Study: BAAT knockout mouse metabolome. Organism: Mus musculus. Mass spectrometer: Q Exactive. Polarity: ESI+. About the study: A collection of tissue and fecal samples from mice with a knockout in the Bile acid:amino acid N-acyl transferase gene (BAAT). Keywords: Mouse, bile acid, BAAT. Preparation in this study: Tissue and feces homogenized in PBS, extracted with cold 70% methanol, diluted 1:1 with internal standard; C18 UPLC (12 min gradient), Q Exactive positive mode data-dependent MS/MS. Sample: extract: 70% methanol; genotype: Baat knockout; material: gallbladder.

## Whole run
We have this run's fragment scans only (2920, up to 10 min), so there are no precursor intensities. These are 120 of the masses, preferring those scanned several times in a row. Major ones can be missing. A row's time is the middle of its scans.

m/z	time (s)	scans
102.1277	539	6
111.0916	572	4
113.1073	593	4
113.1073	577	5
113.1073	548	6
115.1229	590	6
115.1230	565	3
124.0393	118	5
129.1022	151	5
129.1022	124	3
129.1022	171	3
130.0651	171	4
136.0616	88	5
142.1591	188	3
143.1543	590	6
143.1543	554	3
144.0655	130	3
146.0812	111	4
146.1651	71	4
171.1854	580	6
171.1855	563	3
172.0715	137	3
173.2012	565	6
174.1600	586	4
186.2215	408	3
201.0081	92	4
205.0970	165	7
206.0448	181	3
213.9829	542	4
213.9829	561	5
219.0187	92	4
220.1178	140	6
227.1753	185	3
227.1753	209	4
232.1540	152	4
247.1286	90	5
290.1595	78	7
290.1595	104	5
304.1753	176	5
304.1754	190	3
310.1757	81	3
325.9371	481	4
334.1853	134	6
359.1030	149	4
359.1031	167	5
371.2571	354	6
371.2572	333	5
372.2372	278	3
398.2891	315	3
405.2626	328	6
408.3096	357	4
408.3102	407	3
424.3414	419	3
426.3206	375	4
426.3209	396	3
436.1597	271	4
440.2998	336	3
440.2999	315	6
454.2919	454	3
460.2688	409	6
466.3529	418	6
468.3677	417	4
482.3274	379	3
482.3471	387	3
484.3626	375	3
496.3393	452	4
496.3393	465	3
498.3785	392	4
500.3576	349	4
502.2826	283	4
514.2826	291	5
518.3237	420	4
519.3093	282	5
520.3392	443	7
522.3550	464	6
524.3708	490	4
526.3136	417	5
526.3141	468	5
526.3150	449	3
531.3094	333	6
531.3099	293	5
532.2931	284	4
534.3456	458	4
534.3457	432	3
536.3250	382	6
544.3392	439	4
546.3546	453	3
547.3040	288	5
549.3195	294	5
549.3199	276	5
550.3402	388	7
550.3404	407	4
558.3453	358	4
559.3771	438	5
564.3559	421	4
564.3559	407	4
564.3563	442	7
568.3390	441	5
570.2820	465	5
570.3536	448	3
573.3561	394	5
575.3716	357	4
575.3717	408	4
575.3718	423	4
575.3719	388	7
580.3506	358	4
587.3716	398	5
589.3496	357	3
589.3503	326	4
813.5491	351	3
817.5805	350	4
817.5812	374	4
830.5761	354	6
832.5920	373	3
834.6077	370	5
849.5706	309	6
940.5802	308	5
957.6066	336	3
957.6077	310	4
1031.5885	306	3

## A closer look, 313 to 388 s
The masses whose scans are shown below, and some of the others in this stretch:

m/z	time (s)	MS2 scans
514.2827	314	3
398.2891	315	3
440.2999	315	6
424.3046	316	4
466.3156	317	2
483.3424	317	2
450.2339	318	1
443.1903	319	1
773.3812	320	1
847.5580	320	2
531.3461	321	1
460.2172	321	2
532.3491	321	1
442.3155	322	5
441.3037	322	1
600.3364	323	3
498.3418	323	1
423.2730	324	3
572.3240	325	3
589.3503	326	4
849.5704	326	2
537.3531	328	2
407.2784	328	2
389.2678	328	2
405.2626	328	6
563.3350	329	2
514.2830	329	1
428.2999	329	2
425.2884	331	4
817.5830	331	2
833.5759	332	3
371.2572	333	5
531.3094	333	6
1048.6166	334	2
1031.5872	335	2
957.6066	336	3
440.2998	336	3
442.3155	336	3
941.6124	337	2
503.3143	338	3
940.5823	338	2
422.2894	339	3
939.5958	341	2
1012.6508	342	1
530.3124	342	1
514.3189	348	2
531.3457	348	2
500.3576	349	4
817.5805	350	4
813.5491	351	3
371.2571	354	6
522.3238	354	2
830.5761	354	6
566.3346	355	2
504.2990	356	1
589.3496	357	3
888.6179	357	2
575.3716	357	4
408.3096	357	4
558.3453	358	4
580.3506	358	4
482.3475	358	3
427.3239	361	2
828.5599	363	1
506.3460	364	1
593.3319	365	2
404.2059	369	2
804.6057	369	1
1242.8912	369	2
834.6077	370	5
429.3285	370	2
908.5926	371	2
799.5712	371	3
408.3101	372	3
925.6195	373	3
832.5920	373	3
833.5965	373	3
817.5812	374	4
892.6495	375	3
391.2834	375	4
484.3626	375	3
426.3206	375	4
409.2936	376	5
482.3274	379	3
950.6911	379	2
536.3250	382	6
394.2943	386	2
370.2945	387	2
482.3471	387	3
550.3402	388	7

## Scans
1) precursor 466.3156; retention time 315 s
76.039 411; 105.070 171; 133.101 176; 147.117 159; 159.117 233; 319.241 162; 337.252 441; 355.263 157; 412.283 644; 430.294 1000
Neutral formula C26H43NO6 ([M+H]+); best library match glycocholic acid, SMILES CC(CCC(=O)NCC(=O)O)C1CCC2C3C(O)CC4CC(O)CCC4(C)C3CC(O)C12C. The isomer glycohyocholic acid (CC(CCC(=O)NCC(=O)O)C1CCC2C3C(O)C(O)C4CC(O)CCC4(C)C3CCC12C) fits about as well. (Lipids and lipid-like molecules / Steroids and steroid derivatives).
Assigned peaks:
- 76.039 C2H6NO2+
- 105.070 C8H9+
- 133.101 C10H13+
- 147.117 C11H15+
- 159.117 C12H15+
- 319.241 C24H31+
- 337.252 C24H33O+
- 412.283 C26H38NO3+ (loss of 3 H2O)
- 430.294 C26H40NO4+ (loss of 2 H2O)

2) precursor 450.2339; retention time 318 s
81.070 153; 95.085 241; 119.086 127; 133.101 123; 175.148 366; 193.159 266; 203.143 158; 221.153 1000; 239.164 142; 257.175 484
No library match. Tentative formulas, best first: C20H36NO10+, score 0.56. If C20H36NO10+: fragment formulas: 257.175 C14H25O4+, 239.164 C14H23O3+, 221.153 C14H21O2+, 203.143 C14H19O+, 193.159 C13H21O+, 175.148 C13H19+, 133.101 C10H13+, 119.086 C9H11+, 95.085 C7H11+, 81.070 C6H9+.

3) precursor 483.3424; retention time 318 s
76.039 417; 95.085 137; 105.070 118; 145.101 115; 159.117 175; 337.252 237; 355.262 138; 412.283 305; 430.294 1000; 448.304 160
Appears at about the same time as scan 1, and the two masses fit one molecule, C26H43NO6, as [M+H]+ there and [M+NH4]+ here. Without that clue: [M+NH4]+ of C26H43NO6; probably glycohyocholic acid, CC(CCC(=O)NCC(=O)O)C1CCC2C3C(O)C(O)C4CC(O)CCC4(C)C3CCC12C or a near isomer. (p = 0.80). Likely class: Steroids and steroid derivatives.
Chance of each structure for C26H43NO6 [M+NH4]+:
- glycohyocholic acid, CC(CCC(=O)NCC(=O)O)C1CCC2C3C(O)C(O)C4CC(O)CCC4(C)C3CCC12C 0.43
- CC(CCC(=O)NCC(=O)O)C1CCC2C3(O)CCC4CC(O)CCC4(C)C3CC(O)C12C 0.06
- CC(CCC(=O)NCC(=O)O)C1CCC2C3CC(O)C4(O)CC(O)CCC4(C)C3CCC12C 0.05
- none of these 0.46
Assigned peaks:
- 76.039 C2H6NO2+
- 95.085 C7H11+
- 105.070 C8H9+
- 145.101 C11H13+
- 159.117 C12H15+
- 337.252 C24H33O+
- 355.262 C24H35O2+
- 412.283 C26H38NO3+
- 430.294 C26H40NO4+ (loss of 2 H2O + NH3)
- 448.304 C26H42NO5+ (loss of H2O + NH3)

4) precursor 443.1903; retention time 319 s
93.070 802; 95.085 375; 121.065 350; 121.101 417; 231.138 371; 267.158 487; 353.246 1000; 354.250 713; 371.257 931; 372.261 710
Best ion formula, uncertain: C21H31O10+. (p = 0.52).
Assigned peaks:
- 93.070 C7H9+
- 95.085 C7H11+
- 121.065 C8H9O+
- 121.101 C9H13+
- 231.138 C15H19O2+
- 267.158 C15H23O4+

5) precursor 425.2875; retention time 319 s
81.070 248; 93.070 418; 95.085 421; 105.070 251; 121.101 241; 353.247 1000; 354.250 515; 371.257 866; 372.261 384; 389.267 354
Best ion formula, uncertain: C24H41O6+. (p = 0.70). Likely class: Steroids and steroid derivatives.
Assigned peaks:
- 81.070 C6H9+
- 93.070 C7H9+
- 95.085 C7H11+
- 105.070 C8H9+
- 121.101 C9H13+
- 353.247 C24H33O2+
- 371.257 C24H35O3+ (loss of 3 H2O)
- 389.267 C24H37O4+ (loss of 2 H2O)

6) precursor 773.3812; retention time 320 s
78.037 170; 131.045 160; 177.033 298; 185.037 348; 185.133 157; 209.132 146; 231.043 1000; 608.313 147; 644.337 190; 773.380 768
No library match. No formula scored well. Neutral losses: C5H7NO3 to 644.337.

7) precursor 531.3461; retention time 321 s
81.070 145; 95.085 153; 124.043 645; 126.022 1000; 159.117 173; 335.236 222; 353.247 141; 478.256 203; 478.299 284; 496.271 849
Best ion formula, uncertain: C27H51N2O6S+. (p = 0.66).
Chance of each structure for C27H47NO6S [M+NH4]+:
- CC(CCC(=O)NCCS(=O)(=O)O)C1CCC2C3C(CCC12C)C1(C)CCC(O)CC1CC3(C)O 0.28
- CC(CCC(=O)NCCS(=O)(=O)O)C1CCC2C3CCC4CC(O)CC(C)C4(C)C3CC(O)C12C 0.10
- CC(CCC(=O)NCCS(=O)(=O)O)C1CCC2C3C(O)C(C)C4CC(O)CCC4(C)C3CCC12C 0.09
- CC(CCC(=O)NCCS(=O)(=O)O)C1CCC2C3C(O)CC4(C)CC(O)CCC4(C)C3CCC12C 0.03
- none of these 0.50
Assigned peaks:
- 81.070 C6H9+
- 95.085 C7H11+
- 124.043 C3H10NO2S+
- 126.022 C2H8NO3S+
- 159.117 C12H15+
- 478.299 C27H44NO4S+ (loss of 2 H2O + NH3)

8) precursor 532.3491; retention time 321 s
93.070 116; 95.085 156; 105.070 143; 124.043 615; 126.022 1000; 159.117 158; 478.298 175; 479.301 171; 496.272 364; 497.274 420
Likely formula C27H47NO6S ([M+NH4]+, ion C27H51N2O6S+). (p = 0.83) Likely class: Steroids and steroid derivatives. The selected precursor is its M+1 isotope peak.

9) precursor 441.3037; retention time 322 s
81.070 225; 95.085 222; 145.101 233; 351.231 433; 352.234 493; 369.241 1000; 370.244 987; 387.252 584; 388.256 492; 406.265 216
Likely formula C24H38O6 ([M+NH4]+, ion C24H42NO6+). (p = 0.90) Likely class: Steroids and steroid derivatives. The selected precursor is its M+1 isotope peak.

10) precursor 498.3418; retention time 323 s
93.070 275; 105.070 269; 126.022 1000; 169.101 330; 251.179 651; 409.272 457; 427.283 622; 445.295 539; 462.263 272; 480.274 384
Best ion formula, uncertain: C27H48NO7+. (p = 0.53).
Assigned peaks:
- 93.070 C7H9+
- 105.070 C8H9+
- 169.101 C13H13+
- 251.179 C19H23+
- 409.272 C27H37O3+
- 427.283 C27H39O4+
- 445.295 C27H41O5+ (loss of 2 H2O + NH3)

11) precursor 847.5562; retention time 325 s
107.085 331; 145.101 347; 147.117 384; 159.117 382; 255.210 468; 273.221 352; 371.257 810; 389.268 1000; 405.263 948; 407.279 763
Best ion formula, uncertain: C44H75N6O10+. This ion alone may not settle the call. (p = 0.67).
Assigned peaks:
- 107.085 C8H11+
- 145.101 C11H13+
- 147.117 C11H15+
- 159.117 C12H15+
- 255.210 C19H27+
- 273.221 C19H29O+
- 371.257 C24H35O3+
- 389.268 C24H37O4+

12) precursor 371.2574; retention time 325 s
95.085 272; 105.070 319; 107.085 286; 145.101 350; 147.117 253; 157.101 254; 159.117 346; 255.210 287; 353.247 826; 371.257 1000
Ion formula C24H35O3+; adduct and structure open. (p = 1.00). Likely class: Steroids and steroid derivatives.
Assigned peaks:
- 95.085 C7H11+
- 105.070 C8H9+
- 107.085 C8H11+
- 145.101 C11H13+
- 147.117 C11H15+
- 157.101 C12H13+
- 159.117 C12H15+
- 255.210 C19H27+
- 353.247 C24H33O2+ (loss of H2O)
- 371.257 C24H35O3+ (precursor)

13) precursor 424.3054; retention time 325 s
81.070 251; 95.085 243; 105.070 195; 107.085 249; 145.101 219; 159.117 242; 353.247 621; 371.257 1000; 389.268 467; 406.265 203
Likely formula C24H38O5 ([M+NH4]+, ion C24H42NO5+). (p = 1.00). Likely class: Steroids and steroid derivatives.
Chance of each structure for C24H38O5 [M+NH4]+:
- 3-Dehydrocholic acid, CC(CCC(=O)O)C1CCC2C3C(O)CC4CC(=O)CCC4(C)C3CC(O)C12C 0.17
- 3alpha,6beta,7beta-Trihydroxy-5beta-chol-22-en-24-oic Acid, CC(C=CC(=O)O)C1CCC2C3C(O)C(O)C4CC(O)CCC4(C)C3CCC12C 0.04
- none of these 0.79
Assigned peaks:
- 81.070 C6H9+
- 95.085 C7H11+
- 105.070 C8H9+
- 107.085 C8H11+
- 145.101 C11H13+
- 159.117 C12H15+
- 353.247 C24H33O2+
- 371.257 C24H35O3+ (loss of 2 H2O + NH3)
- 389.268 C24H37O4+ (loss of H2O + NH3)

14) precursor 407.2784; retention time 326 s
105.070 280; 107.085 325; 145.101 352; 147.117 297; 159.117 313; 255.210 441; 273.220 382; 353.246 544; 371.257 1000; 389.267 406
Ion formula C24H39O5+; adduct and structure open. (p = 1.00). Likely class: Steroids and steroid derivatives.
Assigned peaks:
- 105.070 C8H9+
- 107.085 C8H11+
- 145.101 C11H13+
- 147.117 C11H15+
- 159.117 C12H15+
- 255.210 C19H27+
- 273.220 C19H29O+
- 353.246 C24H33O2+ (loss of 3 H2O)
- 371.257 C24H35O3+ (loss of 2 H2O)
- 389.267 C24H37O4+ (loss of H2O)

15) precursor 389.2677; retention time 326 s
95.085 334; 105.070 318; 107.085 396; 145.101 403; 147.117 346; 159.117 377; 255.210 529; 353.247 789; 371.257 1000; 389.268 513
Ion formula C24H37O4+; adduct and structure open. (p = 0.98).
Assigned peaks:
- 95.085 C7H11+
- 105.070 C8H9+
- 107.085 C8H11+
- 145.101 C11H13+
- 147.117 C11H15+
- 159.117 C12H15+
- 255.210 C19H27+
- 353.247 C24H33O2+ (loss of 2 H2O)
- 371.257 C24H35O3+ (loss of H2O)
- 389.268 C24H37O4+ (precursor)

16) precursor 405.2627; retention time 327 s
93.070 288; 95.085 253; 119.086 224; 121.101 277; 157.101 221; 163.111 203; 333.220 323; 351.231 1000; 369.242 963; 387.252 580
Ion formula C24H37O5+; adduct and structure open. (p = 1.00). Likely class: Steroids and steroid derivatives.
Assigned peaks:
- 93.070 C7H9+
- 95.085 C7H11+
- 119.086 C9H11+
- 121.101 C9H13+
- 157.101 C12H13+
- 163.111 C11H15O+
- 333.220 C24H29O+
- 351.231 C24H31O2+ (loss of 3 H2O)
- 369.242 C24H33O3+ (loss of 2 H2O)
- 387.252 C24H35O4+ (loss of H2O)

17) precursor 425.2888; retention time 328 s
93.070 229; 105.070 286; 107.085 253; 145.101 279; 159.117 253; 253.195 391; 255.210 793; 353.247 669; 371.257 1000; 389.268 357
Ion formula C24H41O6+; adduct and structure open. (p = 0.93). Likely class: Steroids and steroid derivatives.
Assigned peaks:
- 93.070 C7H9+
- 105.070 C8H9+
- 107.085 C8H11+
- 145.101 C11H13+
- 159.117 C12H15+
- 353.247 C24H33O2+
- 371.257 C24H35O3+ (loss of 3 H2O)
- 389.268 C24H37O4+ (loss of 2 H2O)

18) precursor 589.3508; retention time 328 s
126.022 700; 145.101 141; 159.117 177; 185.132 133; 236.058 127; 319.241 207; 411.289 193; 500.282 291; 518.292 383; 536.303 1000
Likely formula C29H49NO8S ([M+NH4]+, ion C29H53N2O8S+). (p = 0.96). Likely class: Steroids and steroid derivatives.
Assigned peaks:
- 126.022 C2H8NO3S+
- 145.101 C11H13+
- 159.117 C12H15+
- 185.132 C14H17+
- 236.058 C8H14NO5S+
- 500.282 C29H42NO4S+
- 518.292 C29H44NO5S+
- 536.303 C29H46NO6S+ (loss of 2 H2O + NH3)

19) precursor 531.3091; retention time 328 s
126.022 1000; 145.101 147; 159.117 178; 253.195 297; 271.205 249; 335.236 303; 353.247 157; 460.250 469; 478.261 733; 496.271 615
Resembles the [M+NH4]+ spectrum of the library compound (CC(CCC(=O)O)C1CCC2C3C(O)CC4CC(NCCS(=O)(=O)O)CCC4(C)C3CC(O)C12C, m/z 533.3255); the precursor differs by -H2. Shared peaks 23, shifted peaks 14. That gives C26H43NO7S ([M+NH4]+). Suggests two fewer hydrogens (one more ring or double bond). The link is tentative.
Assigned peaks:
- 126.022 C2H8NO3S+
- 145.101 C11H13+
- 159.117 C12H15+
- 460.250 C26H38NO4S+
- 478.261 C26H40NO5S+ (loss of 2 H2O + NH3)
- 496.271 C26H42NO6S+ (loss of H2O + NH3)

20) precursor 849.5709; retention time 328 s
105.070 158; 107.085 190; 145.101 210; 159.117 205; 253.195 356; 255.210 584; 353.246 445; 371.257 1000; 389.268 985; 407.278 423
Ion formula C48H81O12+; adduct and structure open. (p = 0.96). Likely class: Steroids and steroid derivatives.
Assigned peaks:
- 105.070 C8H9+
- 107.085 C8H11+
- 145.101 C11H13+
- 159.117 C12H15+
- 253.195 C19H25+
- 255.210 C19H27+
- 353.246 C24H33O2+
- 371.257 C24H35O3+
- 389.268 C24H37O4+
- 407.278 C24H39O5+

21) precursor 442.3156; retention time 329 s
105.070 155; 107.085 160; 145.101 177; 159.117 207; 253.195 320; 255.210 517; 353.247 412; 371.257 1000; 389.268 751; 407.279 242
Likely formula C24H40O6 ([M+NH4]+, ion C24H44NO6+). (p = 0.96). Likely class: Steroids and steroid derivatives.
Chance of each structure for C24H40O6 [M+NH4]+:
- 1b,3a,7b-Trihydroxy-5b-cholanoic acid, CC12CCC3C(C(O)CC4CC(O)CC(O)C43C)C1CCC2C(O)CCCC(=O)O 0.05
- CC(CC(O)C(=O)O)C1CC(O)C2C3C(O)CC4CC(O)CCC4(C)C3CCC12C 0.04
- CC(C(O)CC(=O)O)C1CCC2C3C(O)CC4CC(O)CCC4(C)C3CC(O)C12C 0.03
- none of these 0.88
Assigned peaks:
- 105.070 C8H9+
- 107.085 C8H11+
- 145.101 C11H13+
- 159.117 C12H15+
- 353.247 C24H33O2+
- 371.257 C24H35O3+
- 389.268 C24H37O4+ (loss of 2 H2O + NH3)
- 407.279 C24H39O5+ (loss of H2O + NH3)

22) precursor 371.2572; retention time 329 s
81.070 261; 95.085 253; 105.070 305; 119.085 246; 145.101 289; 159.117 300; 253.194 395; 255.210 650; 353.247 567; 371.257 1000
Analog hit: 9-acetyl-17-hydroxy-10,14-dimethyl-20-oxahexacyclo[11.9.0.0<2,10>.0<4,9>.0<14, 19>.0<19,21>]docosane | CC(=O)C12CCCCC1CC1C3CC4OC45CC(O)CCC5(C)C3CCC12C | [M+H-H2O]+ | delta +1.9793 | +O -CH2. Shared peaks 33, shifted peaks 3. That gives C24H35O3+. The scaffold is a hypothesis.
Assigned peaks:
- 81.070 C6H9+
- 95.085 C7H11+
- 105.070 C8H9+
- 119.085 C9H11+
- 145.101 C11H13+
- 159.117 C12H15+
- 353.247 C24H33O2+ (loss of H2O)
- 371.257 C24H35O3+ (precursor)

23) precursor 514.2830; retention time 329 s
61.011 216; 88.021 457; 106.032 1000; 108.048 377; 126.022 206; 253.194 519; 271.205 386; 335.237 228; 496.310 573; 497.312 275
Likely formula C26H43NO7S ([M+H]+, ion C26H44NO7S+). (p = 0.93). Likely class: Steroids and steroid derivatives.
Assigned peaks:
- 61.011 C2H5S+
- 88.021 C3H6NS+
- 106.032 C3H8NOS+
- 108.048 C3H10NOS+
- 126.022 C2H8NO3S+
- 253.194 C19H25+
- 271.205 C19H27O+
- 335.237 C24H31O+

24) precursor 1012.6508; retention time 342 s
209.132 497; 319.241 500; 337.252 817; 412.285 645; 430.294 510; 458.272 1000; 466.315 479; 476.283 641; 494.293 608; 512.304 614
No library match. No formula scored well.

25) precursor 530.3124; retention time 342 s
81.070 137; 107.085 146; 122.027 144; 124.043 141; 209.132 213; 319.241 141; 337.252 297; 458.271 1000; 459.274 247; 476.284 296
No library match. Tentative formulas, best first: C27H48NO7S+, score 0.30. Low-mass fragments fit 107.085 C8H11+, 81.070 C6H9+.

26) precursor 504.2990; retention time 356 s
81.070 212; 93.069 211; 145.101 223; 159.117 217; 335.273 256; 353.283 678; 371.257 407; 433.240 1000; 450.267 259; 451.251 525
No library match. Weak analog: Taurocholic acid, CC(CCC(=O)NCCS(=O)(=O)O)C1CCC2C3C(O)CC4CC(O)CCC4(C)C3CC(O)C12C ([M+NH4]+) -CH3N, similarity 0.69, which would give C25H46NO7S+. Tentative formulas, best first: C25H48NO5P2+, score 0.13. Neutral losses: 3 H2O to 450.267. Low-mass fragments fit 159.117 C12H15+, 145.101 C11H13+, 93.069 C7H9+, 81.070 C6H9+.

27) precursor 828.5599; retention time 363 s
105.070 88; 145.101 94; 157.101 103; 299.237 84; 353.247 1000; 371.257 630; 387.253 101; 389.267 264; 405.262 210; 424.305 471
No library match. No formula scored well. Low-mass fragments fit 157.101 C12H13+, 145.101 C11H13+, 105.070 C8H9+.

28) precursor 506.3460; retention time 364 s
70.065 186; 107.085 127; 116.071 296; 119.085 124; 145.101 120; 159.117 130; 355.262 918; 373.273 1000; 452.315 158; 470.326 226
[M+H]+ of C29H47NO6; probably CC(CCC(=O)O)C1CCC2C3C(O)CC4CC(N5CCCC5C(=O)O)CCC4(C)C3CC(O)C12C or a near isomer. (p = 0.76). Likely class: Steroids and steroid derivatives.
Chance of each structure for C29H47NO6 [M+H]+:
- CC(CCC(=O)O)C1CCC2C3C(O)CC4CC(N5CCCC5C(=O)O)CCC4(C)C3CC(O)C12C 0.46
- none of these 0.54
Assigned peaks:
- 70.065 C4H8N+
- 107.085 C8H11+
- 116.071 C5H10NO2+
- 119.085 C9H11+
- 145.101 C11H13+
- 159.117 C12H15+
- 355.262 C24H35O2+
- 373.273 C24H37O3+
- 452.315 C29H42NO3+ (loss of 3 H2O)
- 470.326 C29H44NO4+ (loss of 2 H2O)

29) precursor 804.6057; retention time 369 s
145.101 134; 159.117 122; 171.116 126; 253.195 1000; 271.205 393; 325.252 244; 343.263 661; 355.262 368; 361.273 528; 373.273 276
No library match. No formula scored well. Low-mass fragments fit 171.116 C13H15+, 159.117 C12H15+, 145.101 C11H13+.

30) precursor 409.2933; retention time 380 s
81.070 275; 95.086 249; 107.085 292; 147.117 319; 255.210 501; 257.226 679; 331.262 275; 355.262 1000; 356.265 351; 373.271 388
Ion formula C24H41O5+; adduct and structure open. (p = 0.92). Likely class: Steroids and steroid derivatives.
Assigned peaks:
- 81.070 C6H9+
- 95.086 C7H11+
- 107.085 C8H11+
- 147.117 C11H15+
- 257.226 C19H29+
- 331.262 C22H35O2+ (loss of C2H6O3)
- 355.262 C24H35O2+ (loss of 3 H2O)

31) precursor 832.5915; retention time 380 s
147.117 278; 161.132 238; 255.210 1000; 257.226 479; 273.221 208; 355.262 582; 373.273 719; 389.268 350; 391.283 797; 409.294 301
Likely formula C48H78O10 ([M+NH4]+, ion C48H82NO10+). A better scan would help confirm this. (p = 0.77).
Assigned peaks:
- 147.117 C11H15+
- 161.132 C12H17+
- 255.210 C19H27+
- 257.226 C19H29+
- 273.221 C19H29O+
- 355.262 C24H35O2+
- 373.273 C24H37O3+
- 389.268 C24H37O4+
- 391.283 C24H39O4+
- 409.294 C24H41O5+

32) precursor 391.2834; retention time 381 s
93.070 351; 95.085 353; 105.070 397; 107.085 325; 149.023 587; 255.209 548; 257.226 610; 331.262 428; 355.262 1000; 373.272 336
Ion formula C24H39O4+; adduct and structure open. (p = 1.00). Likely class: Steroids and steroid derivatives.
Assigned peaks:
- 93.070 C7H9+
- 95.085 C7H11+
- 105.070 C8H9+
- 107.085 C8H11+
- 149.023 C8H5O3+
- 255.209 C19H27+
- 257.226 C19H29+
- 331.262 C22H35O2+ (loss of C2H4O2)
- 355.262 C24H35O2+ (loss of 2 H2O)
- 373.272 C24H37O3+ (loss of H2O)

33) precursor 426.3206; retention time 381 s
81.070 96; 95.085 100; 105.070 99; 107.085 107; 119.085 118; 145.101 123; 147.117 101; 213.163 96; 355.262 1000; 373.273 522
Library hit: cholic acid; C24H40O5; [M+NH4]+; CC(CCC(=O)O)C1CCC2C3C(O)CC4CC(O)CCC4(C)C3CC(O)C12C. Compound class: Lipids and lipid-like molecules / Steroids and steroid derivatives.
Assigned peaks:
- 81.070 C6H9+
- 95.085 C7H11+
- 105.070 C8H9+
- 107.085 C8H11+
- 119.085 C9H11+
- 145.101 C11H13+
- 147.117 C11H15+
- 213.163 C16H21+
- 355.262 C24H35O2+
- 373.273 C24H37O3+ (loss of 2 H2O + NH3)

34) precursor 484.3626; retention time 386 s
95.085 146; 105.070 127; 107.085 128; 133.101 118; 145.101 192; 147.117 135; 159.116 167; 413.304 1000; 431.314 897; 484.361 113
Ion formula C27H50NO6+; adduct and structure open. (p = 1.00). Likely class: Steroids and steroid derivatives.
Assigned peaks:
- 95.085 C7H11+
- 105.070 C8H9+
- 107.085 C8H11+
- 133.101 C10H13+
- 145.101 C11H13+
- 147.117 C11H15+
- 159.116 C12H15+
- 413.304 C27H41O3+
- 431.314 C27H43O4+ (loss of 2 H2O + NH3)
- 484.361 C27H50NO6+ (precursor)

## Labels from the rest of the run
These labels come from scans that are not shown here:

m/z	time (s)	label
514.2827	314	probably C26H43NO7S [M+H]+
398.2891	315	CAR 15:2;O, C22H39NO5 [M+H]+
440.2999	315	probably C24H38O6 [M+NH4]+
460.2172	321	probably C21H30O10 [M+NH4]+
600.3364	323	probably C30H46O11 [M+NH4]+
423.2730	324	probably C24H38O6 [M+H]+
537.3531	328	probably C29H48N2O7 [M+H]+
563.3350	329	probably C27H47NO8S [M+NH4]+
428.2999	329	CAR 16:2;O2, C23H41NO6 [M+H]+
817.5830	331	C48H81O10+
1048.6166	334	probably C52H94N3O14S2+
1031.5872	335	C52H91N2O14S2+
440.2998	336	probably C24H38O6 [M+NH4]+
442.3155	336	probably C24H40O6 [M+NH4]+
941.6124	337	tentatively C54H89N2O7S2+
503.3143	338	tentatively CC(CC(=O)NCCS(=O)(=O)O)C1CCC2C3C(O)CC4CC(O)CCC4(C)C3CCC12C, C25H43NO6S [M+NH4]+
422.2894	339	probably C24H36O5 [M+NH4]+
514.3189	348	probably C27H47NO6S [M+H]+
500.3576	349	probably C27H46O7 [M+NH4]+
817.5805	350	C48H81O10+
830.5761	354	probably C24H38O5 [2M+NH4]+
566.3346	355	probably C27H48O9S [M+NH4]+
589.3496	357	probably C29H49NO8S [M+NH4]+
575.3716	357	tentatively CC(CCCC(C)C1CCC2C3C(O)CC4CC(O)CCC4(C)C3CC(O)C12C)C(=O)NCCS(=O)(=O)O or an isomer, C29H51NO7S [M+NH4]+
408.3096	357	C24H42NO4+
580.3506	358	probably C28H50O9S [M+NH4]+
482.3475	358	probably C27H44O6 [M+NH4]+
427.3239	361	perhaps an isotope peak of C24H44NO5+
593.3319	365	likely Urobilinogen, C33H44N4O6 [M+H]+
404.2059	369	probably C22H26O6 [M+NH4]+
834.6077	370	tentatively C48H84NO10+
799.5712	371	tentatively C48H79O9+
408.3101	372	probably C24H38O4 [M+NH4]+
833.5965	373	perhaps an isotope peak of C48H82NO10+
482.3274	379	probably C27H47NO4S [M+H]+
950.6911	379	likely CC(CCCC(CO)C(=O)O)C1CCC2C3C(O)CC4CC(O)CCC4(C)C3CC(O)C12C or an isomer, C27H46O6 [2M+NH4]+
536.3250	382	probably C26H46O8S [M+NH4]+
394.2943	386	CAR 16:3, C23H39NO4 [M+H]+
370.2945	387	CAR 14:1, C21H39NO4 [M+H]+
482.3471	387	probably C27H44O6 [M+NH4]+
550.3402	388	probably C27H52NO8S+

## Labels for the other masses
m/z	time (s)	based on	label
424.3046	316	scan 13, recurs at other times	probably C24H38O5 [M+NH4]+ (perhaps background, or a peak's tail)
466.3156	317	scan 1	putatively glycocholic acid or an isomer, C26H43NO6 [M+H]+
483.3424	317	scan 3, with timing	likely glycohyocholic acid or an isomer, C26H43NO6 [M+NH4]+, though it may just be [M+NH4]+ of the molecule that gives 466.3156 (putatively glycocholic acid or an isomer)
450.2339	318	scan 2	unlabelled
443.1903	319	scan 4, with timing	probably [M+H]+ of the molecule that gives 460.2172 (C21H30O10)
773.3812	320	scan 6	unlabelled
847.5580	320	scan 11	tentatively C44H75N6O10+
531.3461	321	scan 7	tentatively C27H51N2O6S+
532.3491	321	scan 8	perhaps an isotope peak of C27H51N2O6S+
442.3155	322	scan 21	probably C24H40O6 [M+NH4]+
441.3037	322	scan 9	perhaps an isotope peak of C24H42NO6+
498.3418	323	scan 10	tentatively C27H48NO7+
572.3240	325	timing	probably [M+H]+ of the molecule that gives 589.3503 (C29H49NO8S)
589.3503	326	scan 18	probably C29H49NO8S [M+NH4]+
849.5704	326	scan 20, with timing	probably [2M+H]+ of the molecule that gives 442.3155 (C24H40O6)
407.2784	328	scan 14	C24H39O5+
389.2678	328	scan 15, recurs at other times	C24H37O4+ (perhaps background, or a peak's tail)
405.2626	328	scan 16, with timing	probably [M+H-H2O]+ of the molecule that gives 423.2730 (C24H38O6)
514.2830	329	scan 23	probably C26H43NO7S [M+H]+
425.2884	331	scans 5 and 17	tentatively C24H41O6+
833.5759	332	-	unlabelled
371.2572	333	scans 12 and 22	C24H35O3+
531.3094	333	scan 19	probably C26H43NO7S [M+NH4]+
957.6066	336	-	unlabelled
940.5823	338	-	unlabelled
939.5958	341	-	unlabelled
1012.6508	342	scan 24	unlabelled
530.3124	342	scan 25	unlabelled
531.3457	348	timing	probably [M+NH4]+ of the molecule that gives 514.3189 (C27H47NO6S)
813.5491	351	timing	probably [2M+H]+ of the molecule that gives 830.5761 (C24H38O5)
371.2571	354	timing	probably [M+H-2H2O]+ of the molecule that gives 830.5761 (C24H38O5)
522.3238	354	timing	probably [M+H-2H2O]+ of the molecule that gives 575.3716 (C29H51NO7S)
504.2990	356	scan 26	unlabelled
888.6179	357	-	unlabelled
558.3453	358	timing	probably [M+H]+ of the molecule that gives 575.3716 (C29H51NO7S)
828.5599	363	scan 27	unlabelled
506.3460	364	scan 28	likely CC(CCC(=O)O)C1CCC2C3C(O)CC4CC(N5CCCC5C(=O)O)CCC4(C)C3CC(O)C12C or an isomer, C29H47NO6 [M+H]+
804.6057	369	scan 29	unlabelled
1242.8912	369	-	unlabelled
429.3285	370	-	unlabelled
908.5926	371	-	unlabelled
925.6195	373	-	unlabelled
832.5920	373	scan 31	probably C48H78O10 [M+NH4]+
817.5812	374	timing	probably [2M+H]+ of the molecule that gives 426.3206 (putatively cholic acid)
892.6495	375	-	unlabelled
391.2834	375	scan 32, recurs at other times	C24H39O4+ (perhaps background, or a peak's tail)
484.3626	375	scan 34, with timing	probably [M+NH4]+ of the molecule that gives 950.6911 (C27H46O6)
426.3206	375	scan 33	putatively cholic acid, C24H40O5 [M+NH4]+
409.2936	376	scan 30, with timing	probably [M+H]+ of the molecule that gives 426.3206 (putatively cholic acid)

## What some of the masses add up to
- At 321 s, 2 masses probably come from one molecule, C21H30O10: 460.2172 [M+NH4]+ and 443.1903 [M+H]+.
- At 322 s, 2 masses probably come from one molecule, C24H40O6: 442.3155 [M+NH4]+ and 849.5704 [2M+H]+.
- At 324 s, 2 masses probably come from one molecule, C24H38O6: 423.2730 [M+H]+ and 405.2626 [M+H-H2O]+.
- At 326 s, 2 masses probably come from one molecule, C29H49NO8S: 589.3503 [M+NH4]+ and 572.3240 [M+H]+.
- At 348 s, 2 masses probably come from one molecule, C27H47NO6S: 514.3189 [M+H]+ and 531.3457 [M+NH4]+.
- At 354 s, 3 masses probably come from one molecule, C24H38O5: 830.5761 [2M+NH4]+, 371.2571 [M+H-2H2O]+ and 813.5491 [2M+H]+.
- At 357 s, 3 masses probably come from one molecule, tentatively CC(CCCC(C)C1CCC2C3C(O)CC4CC(O)CCC4(C)C3CC(O)C12C)C(=O)NCCS(=O)(=O)O or an isomer (C29H51NO7S): 575.3716 [M+NH4]+, 558.3453 [M+H]+ and 522.3238 [M+H-2H2O]+.
- At 375 s, 3 masses probably come from one molecule, putatively cholic acid (C24H40O5): 426.3206 [M+NH4]+, 409.2936 [M+H]+ and 817.5812 [2M+H]+.
- At 379 s, 2 masses probably come from one molecule, likely CC(CCCC(CO)C(=O)O)C1CCC2C3C(O)CC4CC(O)CCC4(C)C3CC(O)C12C or an isomer (C27H46O6): 950.6911 [2M+NH4]+ and 484.3626 [M+NH4]+.